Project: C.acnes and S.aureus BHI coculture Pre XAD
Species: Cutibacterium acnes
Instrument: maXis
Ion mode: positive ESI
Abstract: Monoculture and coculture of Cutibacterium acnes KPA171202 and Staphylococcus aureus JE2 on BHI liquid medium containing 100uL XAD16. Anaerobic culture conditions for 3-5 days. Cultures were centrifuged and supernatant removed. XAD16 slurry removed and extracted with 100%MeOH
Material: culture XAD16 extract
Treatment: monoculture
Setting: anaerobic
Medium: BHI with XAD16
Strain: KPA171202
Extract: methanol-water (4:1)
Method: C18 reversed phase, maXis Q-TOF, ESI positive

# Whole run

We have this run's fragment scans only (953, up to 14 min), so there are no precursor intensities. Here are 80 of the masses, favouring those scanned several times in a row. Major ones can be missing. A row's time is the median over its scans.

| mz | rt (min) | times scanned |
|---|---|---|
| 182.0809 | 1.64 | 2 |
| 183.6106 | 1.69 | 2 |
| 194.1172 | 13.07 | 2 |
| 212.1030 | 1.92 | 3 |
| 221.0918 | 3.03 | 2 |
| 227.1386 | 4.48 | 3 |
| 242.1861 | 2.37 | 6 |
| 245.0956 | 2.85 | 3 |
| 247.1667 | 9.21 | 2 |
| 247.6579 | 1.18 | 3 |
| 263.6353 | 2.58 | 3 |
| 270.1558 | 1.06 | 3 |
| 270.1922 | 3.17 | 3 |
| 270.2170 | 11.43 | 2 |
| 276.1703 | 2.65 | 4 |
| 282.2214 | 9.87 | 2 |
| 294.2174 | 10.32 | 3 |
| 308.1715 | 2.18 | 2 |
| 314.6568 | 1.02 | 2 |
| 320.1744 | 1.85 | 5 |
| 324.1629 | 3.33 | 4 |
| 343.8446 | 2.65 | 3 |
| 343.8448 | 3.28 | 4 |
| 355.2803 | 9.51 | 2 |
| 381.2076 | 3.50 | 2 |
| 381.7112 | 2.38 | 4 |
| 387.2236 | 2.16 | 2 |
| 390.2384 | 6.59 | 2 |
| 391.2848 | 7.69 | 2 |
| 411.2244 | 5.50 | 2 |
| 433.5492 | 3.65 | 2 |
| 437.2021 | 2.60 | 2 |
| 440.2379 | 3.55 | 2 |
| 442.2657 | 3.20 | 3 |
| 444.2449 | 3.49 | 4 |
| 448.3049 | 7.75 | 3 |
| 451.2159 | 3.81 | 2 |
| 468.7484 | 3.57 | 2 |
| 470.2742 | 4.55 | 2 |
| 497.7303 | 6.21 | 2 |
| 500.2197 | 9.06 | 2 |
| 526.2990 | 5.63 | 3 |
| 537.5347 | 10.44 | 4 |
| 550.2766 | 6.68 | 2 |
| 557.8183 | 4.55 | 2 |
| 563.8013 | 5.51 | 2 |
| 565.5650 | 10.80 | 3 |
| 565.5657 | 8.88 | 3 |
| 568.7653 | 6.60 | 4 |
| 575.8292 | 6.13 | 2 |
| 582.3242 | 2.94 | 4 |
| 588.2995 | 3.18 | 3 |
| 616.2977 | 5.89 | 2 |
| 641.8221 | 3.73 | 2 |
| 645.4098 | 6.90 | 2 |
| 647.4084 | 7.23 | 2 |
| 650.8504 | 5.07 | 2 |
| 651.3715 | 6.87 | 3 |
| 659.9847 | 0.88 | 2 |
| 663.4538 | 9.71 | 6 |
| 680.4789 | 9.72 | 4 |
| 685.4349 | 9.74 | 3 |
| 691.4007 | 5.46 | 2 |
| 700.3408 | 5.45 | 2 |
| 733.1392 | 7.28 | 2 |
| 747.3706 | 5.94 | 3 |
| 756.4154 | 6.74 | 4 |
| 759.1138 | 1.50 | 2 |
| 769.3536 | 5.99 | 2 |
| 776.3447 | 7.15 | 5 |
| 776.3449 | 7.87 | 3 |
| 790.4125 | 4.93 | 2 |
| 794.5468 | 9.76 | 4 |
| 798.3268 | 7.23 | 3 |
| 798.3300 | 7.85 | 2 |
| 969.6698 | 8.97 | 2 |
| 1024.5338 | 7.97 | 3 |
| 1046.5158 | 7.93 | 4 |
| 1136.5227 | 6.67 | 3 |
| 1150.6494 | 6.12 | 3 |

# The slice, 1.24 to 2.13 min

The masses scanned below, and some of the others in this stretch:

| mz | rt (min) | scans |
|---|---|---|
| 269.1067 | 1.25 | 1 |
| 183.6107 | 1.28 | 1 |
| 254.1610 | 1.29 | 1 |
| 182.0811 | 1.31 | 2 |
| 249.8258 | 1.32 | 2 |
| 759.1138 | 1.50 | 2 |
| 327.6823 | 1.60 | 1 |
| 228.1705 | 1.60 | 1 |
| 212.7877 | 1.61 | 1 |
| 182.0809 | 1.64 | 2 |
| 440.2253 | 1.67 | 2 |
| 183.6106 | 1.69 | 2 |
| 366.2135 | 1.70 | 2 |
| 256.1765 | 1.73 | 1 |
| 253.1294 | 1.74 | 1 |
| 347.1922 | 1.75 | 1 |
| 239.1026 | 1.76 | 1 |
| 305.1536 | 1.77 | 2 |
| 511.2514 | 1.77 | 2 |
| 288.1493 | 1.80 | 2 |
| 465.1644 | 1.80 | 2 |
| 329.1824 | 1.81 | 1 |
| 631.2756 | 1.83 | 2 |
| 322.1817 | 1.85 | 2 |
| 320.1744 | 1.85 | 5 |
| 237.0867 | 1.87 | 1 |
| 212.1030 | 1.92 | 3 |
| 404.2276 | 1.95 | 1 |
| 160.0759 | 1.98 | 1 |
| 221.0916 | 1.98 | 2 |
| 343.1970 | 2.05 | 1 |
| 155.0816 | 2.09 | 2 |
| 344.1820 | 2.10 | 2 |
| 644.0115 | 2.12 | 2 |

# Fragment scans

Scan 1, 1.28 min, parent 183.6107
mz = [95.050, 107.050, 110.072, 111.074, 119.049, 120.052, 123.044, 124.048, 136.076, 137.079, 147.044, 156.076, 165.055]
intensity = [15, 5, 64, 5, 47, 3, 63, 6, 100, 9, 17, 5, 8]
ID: No annotation.

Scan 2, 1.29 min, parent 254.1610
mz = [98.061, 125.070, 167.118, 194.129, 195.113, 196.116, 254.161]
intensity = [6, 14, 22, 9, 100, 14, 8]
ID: Tentatively Verpacamide A, NC(N)=NCCCC1NC(=O)C2CCCN2C1=O or a related isomer (C11H19N5O2, [M+H]+). Class: Carboxylic acids and derivatives.
Peaks: 98.061 = C5H8NO+; 125.070 = C6H9N2O+; 167.118 = C9H15N2O+; 194.129 = C10H16N3O+; 195.113 = C10H15N2O2+; 254.161 = C11H20N5O2+ (precursor)

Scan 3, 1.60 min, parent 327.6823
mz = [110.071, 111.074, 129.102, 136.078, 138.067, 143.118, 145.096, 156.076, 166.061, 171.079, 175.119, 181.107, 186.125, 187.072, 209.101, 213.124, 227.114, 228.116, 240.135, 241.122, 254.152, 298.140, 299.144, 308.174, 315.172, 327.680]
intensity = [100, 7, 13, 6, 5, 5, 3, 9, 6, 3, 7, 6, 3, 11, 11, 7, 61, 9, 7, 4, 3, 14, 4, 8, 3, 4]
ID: Low-mass fragments fit 110.071 C5H8N3+. Often a marker: 110.071 (histidine immonium); isomers are possible.

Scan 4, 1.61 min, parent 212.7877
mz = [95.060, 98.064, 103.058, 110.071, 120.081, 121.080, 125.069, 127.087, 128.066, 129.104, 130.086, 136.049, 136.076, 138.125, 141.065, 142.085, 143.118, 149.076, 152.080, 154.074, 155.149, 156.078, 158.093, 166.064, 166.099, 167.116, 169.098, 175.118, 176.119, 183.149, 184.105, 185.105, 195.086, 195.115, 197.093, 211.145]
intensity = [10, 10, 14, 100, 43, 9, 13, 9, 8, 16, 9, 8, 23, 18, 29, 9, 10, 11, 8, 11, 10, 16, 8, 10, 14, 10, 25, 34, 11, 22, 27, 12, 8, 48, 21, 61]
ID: No annotation.

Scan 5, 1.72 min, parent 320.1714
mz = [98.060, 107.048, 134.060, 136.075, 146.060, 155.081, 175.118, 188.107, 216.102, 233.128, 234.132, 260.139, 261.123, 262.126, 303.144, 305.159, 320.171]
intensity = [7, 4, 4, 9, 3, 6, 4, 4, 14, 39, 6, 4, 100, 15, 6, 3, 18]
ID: Tentatively N=C(N)NCCCC1NC(=O)C(Cc2ccc(O)cc2)NC1=O or a related isomer (C15H21N5O3, [M+H]+).
Peaks: 98.060 = C5H8NO+; 136.075 = C8H10NO+; 155.081 = C7H11N2O2+; 175.118 = C6H15N4O2+; 216.102 = C13H14NO2+; 233.128 = C13H17N2O2+; 261.123 = C14H17N2O3+; 303.144 = C15H19N4O3+; 320.171 = C15H22N5O3+ (precursor)

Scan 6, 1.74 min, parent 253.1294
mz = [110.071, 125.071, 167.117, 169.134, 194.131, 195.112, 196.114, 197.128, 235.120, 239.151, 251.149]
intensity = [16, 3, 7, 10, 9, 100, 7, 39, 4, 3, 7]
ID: Tentatively Pro-His, O=C(O)C(Cc1cnc[nH]1)NC(=O)C1CCCN1 or a related isomer (C11H16N4O3, [M+H]+). Class: Carboxylic acids and derivatives.
Peaks: 110.071 = C5H8N3+; 169.134 = C9H17N2O+; 195.112 = C10H15N2O2+; 197.128 = C10H17N2O2+
Candidates for C11H16N4O3 [M+H]+, with the chance of each: Pro-His, O=C(O)C(Cc1cnc[nH]1)NC(=O)C1CCCN1, p=39%; Histidylproline, NC(Cc1c[nH]cn1)C(=O)N1CCCC1C(=O)O, p=6%; something else, p=55%

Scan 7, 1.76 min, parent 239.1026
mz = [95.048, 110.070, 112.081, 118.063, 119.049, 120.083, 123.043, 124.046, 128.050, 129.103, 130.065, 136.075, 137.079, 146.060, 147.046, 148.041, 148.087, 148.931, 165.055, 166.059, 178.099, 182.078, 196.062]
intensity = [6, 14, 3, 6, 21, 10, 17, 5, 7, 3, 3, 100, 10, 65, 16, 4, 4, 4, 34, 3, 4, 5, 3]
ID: Likely Gly-Tyr, NCC(=O)NC(Cc1ccc(O)cc1)C(=O)O or a close isomer (C11H14N2O4, [M+H]+). Class: Carboxylic acids and derivatives.
Peaks: 119.049 = C8H7O+; 123.043 = C7H7O2+; 128.050 = C9H6N+; 136.075 = C8H10NO+; 146.060 = C9H8NO+; 165.055 = C9H9O3+

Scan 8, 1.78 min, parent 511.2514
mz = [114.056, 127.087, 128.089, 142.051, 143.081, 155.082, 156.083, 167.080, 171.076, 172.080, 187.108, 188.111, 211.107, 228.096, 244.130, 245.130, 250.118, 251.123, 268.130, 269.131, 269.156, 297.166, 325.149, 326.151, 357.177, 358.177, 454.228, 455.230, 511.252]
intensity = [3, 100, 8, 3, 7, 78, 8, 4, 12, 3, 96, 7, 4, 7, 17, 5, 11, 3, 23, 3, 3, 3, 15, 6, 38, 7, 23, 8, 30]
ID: Tentatively CC(NC(=O)C1CCCN1C(=O)CNC(=O)C1CC(O)CN1C(=O)C1CCCN1C(=O)CN)C(=O)O or a related isomer (C22H34N6O8, [M+H]+). Class: Polypeptides.
Peaks: 127.087 = C6H11N2O+; 143.081 = C6H11N2O2+; 155.082 = C7H11N2O2+; 171.076 = C7H11N2O3+; 187.108 = C8H15N2O3+; 244.130 = C10H18N3O4+; 250.118 = C12H16N3O3+; 268.130 = C12H18N3O4+; 325.149 = C14H21N4O5+; 357.177 = C15H25N4O6+; 454.228 = C20H32N5O7+; 511.252 = C22H35N6O8+ (precursor)

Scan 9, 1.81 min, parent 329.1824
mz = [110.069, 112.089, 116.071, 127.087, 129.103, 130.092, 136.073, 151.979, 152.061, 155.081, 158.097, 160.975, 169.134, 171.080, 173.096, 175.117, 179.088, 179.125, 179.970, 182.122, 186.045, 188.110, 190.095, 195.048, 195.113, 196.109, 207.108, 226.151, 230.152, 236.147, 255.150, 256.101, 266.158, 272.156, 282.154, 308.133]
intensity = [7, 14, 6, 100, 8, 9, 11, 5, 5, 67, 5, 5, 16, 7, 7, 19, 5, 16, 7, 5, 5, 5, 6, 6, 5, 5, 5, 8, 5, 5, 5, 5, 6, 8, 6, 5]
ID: Ion C14H25N4O5+, likely [M+H]+ of C14H24N4O5; structure open. Class: Polypeptides. A better scan would help confirm this.
Peaks: 116.071 = C5H10NO2+; 127.087 = C6H11N2O+; 129.103 = C6H13N2O+; 155.081 = C7H11N2O2+; 158.097 = C11H12N+; 171.080 = C12H11O+; 173.096 = C12H13O+; 195.113 = C10H15N2O2+; 196.109 = C9H14N3O2+
Candidates for C14H24N4O5 [M+H]+, with the chance of each: CC(C)C(NC(=O)C1CCCN1C(=O)CN)C(=O)NCC(=O)O (in silico), p=14%; something else, p=86%

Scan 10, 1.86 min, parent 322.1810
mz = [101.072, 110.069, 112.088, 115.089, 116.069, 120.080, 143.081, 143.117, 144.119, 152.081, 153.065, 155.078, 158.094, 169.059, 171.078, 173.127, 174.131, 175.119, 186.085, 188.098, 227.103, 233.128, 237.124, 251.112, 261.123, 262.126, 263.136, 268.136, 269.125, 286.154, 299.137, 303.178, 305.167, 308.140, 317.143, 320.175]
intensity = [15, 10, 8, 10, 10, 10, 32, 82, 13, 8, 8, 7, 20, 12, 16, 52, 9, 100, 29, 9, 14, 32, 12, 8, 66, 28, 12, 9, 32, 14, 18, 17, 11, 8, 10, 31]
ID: Low-mass fragments fit 120.080 C8H10N+.

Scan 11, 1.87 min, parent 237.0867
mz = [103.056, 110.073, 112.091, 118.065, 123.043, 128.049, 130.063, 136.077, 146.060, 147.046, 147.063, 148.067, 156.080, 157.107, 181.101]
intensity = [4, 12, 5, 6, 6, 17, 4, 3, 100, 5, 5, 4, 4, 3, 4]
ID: Tentative composition C11H13N2O4+. A better scan would help confirm this.
Peaks: 118.065 = C8H8N+; 128.049 = C9H6N+; 146.060 = C9H8NO+
Candidates for C11H12N2O4 [M+H]+, with the chance of each: Formylkynurenine, NC(CC(=O)c1ccccc1NC=O)C(=O)O, p=19%; 3-(3-hydroxy-2-oxo-2,3-dihydro-1H-indol-3-yl)-alanine, NC(CC1(O)C(=O)Nc2ccccc21)C(=O)O, p=3%; something else, p=78%

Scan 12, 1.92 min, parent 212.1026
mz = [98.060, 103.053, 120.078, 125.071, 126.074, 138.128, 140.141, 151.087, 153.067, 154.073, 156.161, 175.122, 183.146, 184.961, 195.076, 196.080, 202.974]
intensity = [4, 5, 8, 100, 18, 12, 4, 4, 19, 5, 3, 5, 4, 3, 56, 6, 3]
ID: Ion C9H14N3O3+, likely [M+H]+ of C9H13N3O3; structure open. Class: Carboxylic acids and derivatives. A better scan would help confirm this.
Peaks: 98.060 = C5H8NO+; 103.053 = C8H7+; 125.071 = C6H9N2O+; 151.087 = C8H11N2O+; 195.076 = C9H11N2O3+

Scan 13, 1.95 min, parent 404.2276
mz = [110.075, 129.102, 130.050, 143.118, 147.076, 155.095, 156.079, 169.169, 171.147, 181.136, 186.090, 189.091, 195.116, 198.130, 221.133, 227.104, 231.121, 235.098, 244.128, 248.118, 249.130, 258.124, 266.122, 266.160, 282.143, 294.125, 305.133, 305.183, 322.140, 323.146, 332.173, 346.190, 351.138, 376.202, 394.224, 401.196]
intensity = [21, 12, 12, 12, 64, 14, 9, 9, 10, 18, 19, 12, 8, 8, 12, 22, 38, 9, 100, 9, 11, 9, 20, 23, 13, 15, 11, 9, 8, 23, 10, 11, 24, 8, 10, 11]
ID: Low-mass fragments fit 143.118 C7H15N2O+, 130.050 C5H8NO3+, 129.102 C6H13N2O+.

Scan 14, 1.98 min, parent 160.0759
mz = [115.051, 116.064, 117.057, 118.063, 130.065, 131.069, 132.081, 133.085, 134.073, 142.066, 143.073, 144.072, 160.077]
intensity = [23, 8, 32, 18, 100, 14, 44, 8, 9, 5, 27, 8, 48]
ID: [M+H]+ of C10H9NO; best candidate, uncertain: quinolin-4-ylmethanol, OCc1ccnc2ccccc12. Class: Quinolines and derivatives.
Peaks: 117.057 = C8H7N+•; 130.065 = C9H8N+; 132.081 = C9H10N+; 142.066 = C10H8N+; 143.073 = C10H9N+•; 160.077 = C10H10NO+ (precursor)
Candidates for C10H9NO [M+H]+, with the chance of each: quinolin-4-ylmethanol, OCc1ccnc2ccccc12, p=59%; something else, p=41%

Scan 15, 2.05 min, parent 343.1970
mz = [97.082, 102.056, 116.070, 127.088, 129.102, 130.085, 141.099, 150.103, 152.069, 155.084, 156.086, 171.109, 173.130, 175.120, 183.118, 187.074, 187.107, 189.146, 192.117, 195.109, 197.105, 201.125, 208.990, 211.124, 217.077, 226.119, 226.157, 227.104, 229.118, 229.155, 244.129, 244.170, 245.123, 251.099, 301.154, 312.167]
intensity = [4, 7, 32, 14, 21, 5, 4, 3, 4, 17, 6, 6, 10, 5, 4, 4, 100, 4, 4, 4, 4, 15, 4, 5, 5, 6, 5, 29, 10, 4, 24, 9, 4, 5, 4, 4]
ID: Tentative composition C15H27N4O5+. The call may need more than this one scan.
Peaks: 102.056 = C4H8NO2+; 116.070 = C5H10NO2+; 129.102 = C6H13N2O+; 130.085 = C6H12NO2+; 187.107 = C8H15N2O3+; 229.118 = C10H17N2O4+; 229.155 = C11H21N2O3+; 244.129 = C10H18N3O4+

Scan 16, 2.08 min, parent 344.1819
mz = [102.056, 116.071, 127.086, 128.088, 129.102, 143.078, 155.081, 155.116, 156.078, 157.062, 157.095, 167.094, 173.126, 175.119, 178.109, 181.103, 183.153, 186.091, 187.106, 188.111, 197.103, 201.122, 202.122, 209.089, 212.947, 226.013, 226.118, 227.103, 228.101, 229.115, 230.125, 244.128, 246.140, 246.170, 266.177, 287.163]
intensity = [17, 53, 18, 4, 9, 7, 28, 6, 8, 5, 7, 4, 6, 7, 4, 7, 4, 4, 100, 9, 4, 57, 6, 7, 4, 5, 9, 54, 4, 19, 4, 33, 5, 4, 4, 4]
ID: Tentative composition C15H26N3O6+.
Peaks: 116.071 = C5H10NO2+; 127.086 = C6H11N2O+; 129.102 = C6H13N2O+; 155.081 = C7H11N2O2+; 201.122 = C9H17N2O3+; 202.122 = C13H16NO+; 226.118 = C10H16N3O3+; 227.103 = C10H15N2O4+; 228.101 = C14H14NO2+; 244.128 = C10H18N3O4+

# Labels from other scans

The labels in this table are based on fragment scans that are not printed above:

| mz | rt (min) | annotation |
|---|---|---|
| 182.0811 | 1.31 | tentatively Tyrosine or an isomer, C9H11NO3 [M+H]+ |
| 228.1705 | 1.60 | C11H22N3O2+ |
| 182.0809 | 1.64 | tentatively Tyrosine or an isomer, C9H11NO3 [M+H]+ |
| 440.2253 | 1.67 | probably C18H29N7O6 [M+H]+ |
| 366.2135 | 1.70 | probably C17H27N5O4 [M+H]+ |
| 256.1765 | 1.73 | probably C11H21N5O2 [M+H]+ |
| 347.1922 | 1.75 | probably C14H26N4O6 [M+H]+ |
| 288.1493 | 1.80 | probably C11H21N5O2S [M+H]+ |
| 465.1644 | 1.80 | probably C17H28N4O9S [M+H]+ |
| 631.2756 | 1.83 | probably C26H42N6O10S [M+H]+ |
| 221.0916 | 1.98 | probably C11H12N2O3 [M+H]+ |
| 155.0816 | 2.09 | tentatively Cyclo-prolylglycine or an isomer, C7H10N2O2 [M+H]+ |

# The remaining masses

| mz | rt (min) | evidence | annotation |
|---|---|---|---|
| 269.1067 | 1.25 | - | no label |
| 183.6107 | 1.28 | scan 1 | no label |
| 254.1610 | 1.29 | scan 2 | tentatively Verpacamide A or an isomer, C11H19N5O2 [M+H]+ |
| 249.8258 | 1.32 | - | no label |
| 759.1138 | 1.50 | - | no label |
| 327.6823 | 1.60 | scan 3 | no label |
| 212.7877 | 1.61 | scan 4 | no label |
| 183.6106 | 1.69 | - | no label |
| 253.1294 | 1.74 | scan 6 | tentatively Pro-His or an isomer, C11H16N4O3 [M+H]+ |
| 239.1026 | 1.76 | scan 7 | likely Gly-Tyr or an isomer, C11H14N2O4 [M+H]+ |
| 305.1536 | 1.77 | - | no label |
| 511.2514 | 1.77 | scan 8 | tentatively CC(NC(=O)C1CCCN1C(=O)CNC(=O)C1CC(O)CN1C(=O)C1CCCN1C(=O)CN)C(=O)O or an isomer, C22H34N6O8 [M+H]+ |
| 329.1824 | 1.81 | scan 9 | probably C14H24N4O5 [M+H]+ |
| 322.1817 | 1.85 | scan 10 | no label |
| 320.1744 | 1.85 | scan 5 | tentatively N=C(N)NCCCC1NC(=O)C(Cc2ccc(O)cc2)NC1=O or an isomer, C15H21N5O3 [M+H]+ |
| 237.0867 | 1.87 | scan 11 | tentatively C11H13N2O4+ |
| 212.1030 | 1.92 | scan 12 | probably C9H13N3O3 [M+H]+ |
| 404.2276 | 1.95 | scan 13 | no label |
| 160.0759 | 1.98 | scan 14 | tentatively quinolin-4-ylmethanol, C10H9NO [M+H]+ |
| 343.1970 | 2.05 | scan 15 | tentatively C15H27N4O5+ |
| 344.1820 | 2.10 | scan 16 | tentatively C15H26N3O6+ |
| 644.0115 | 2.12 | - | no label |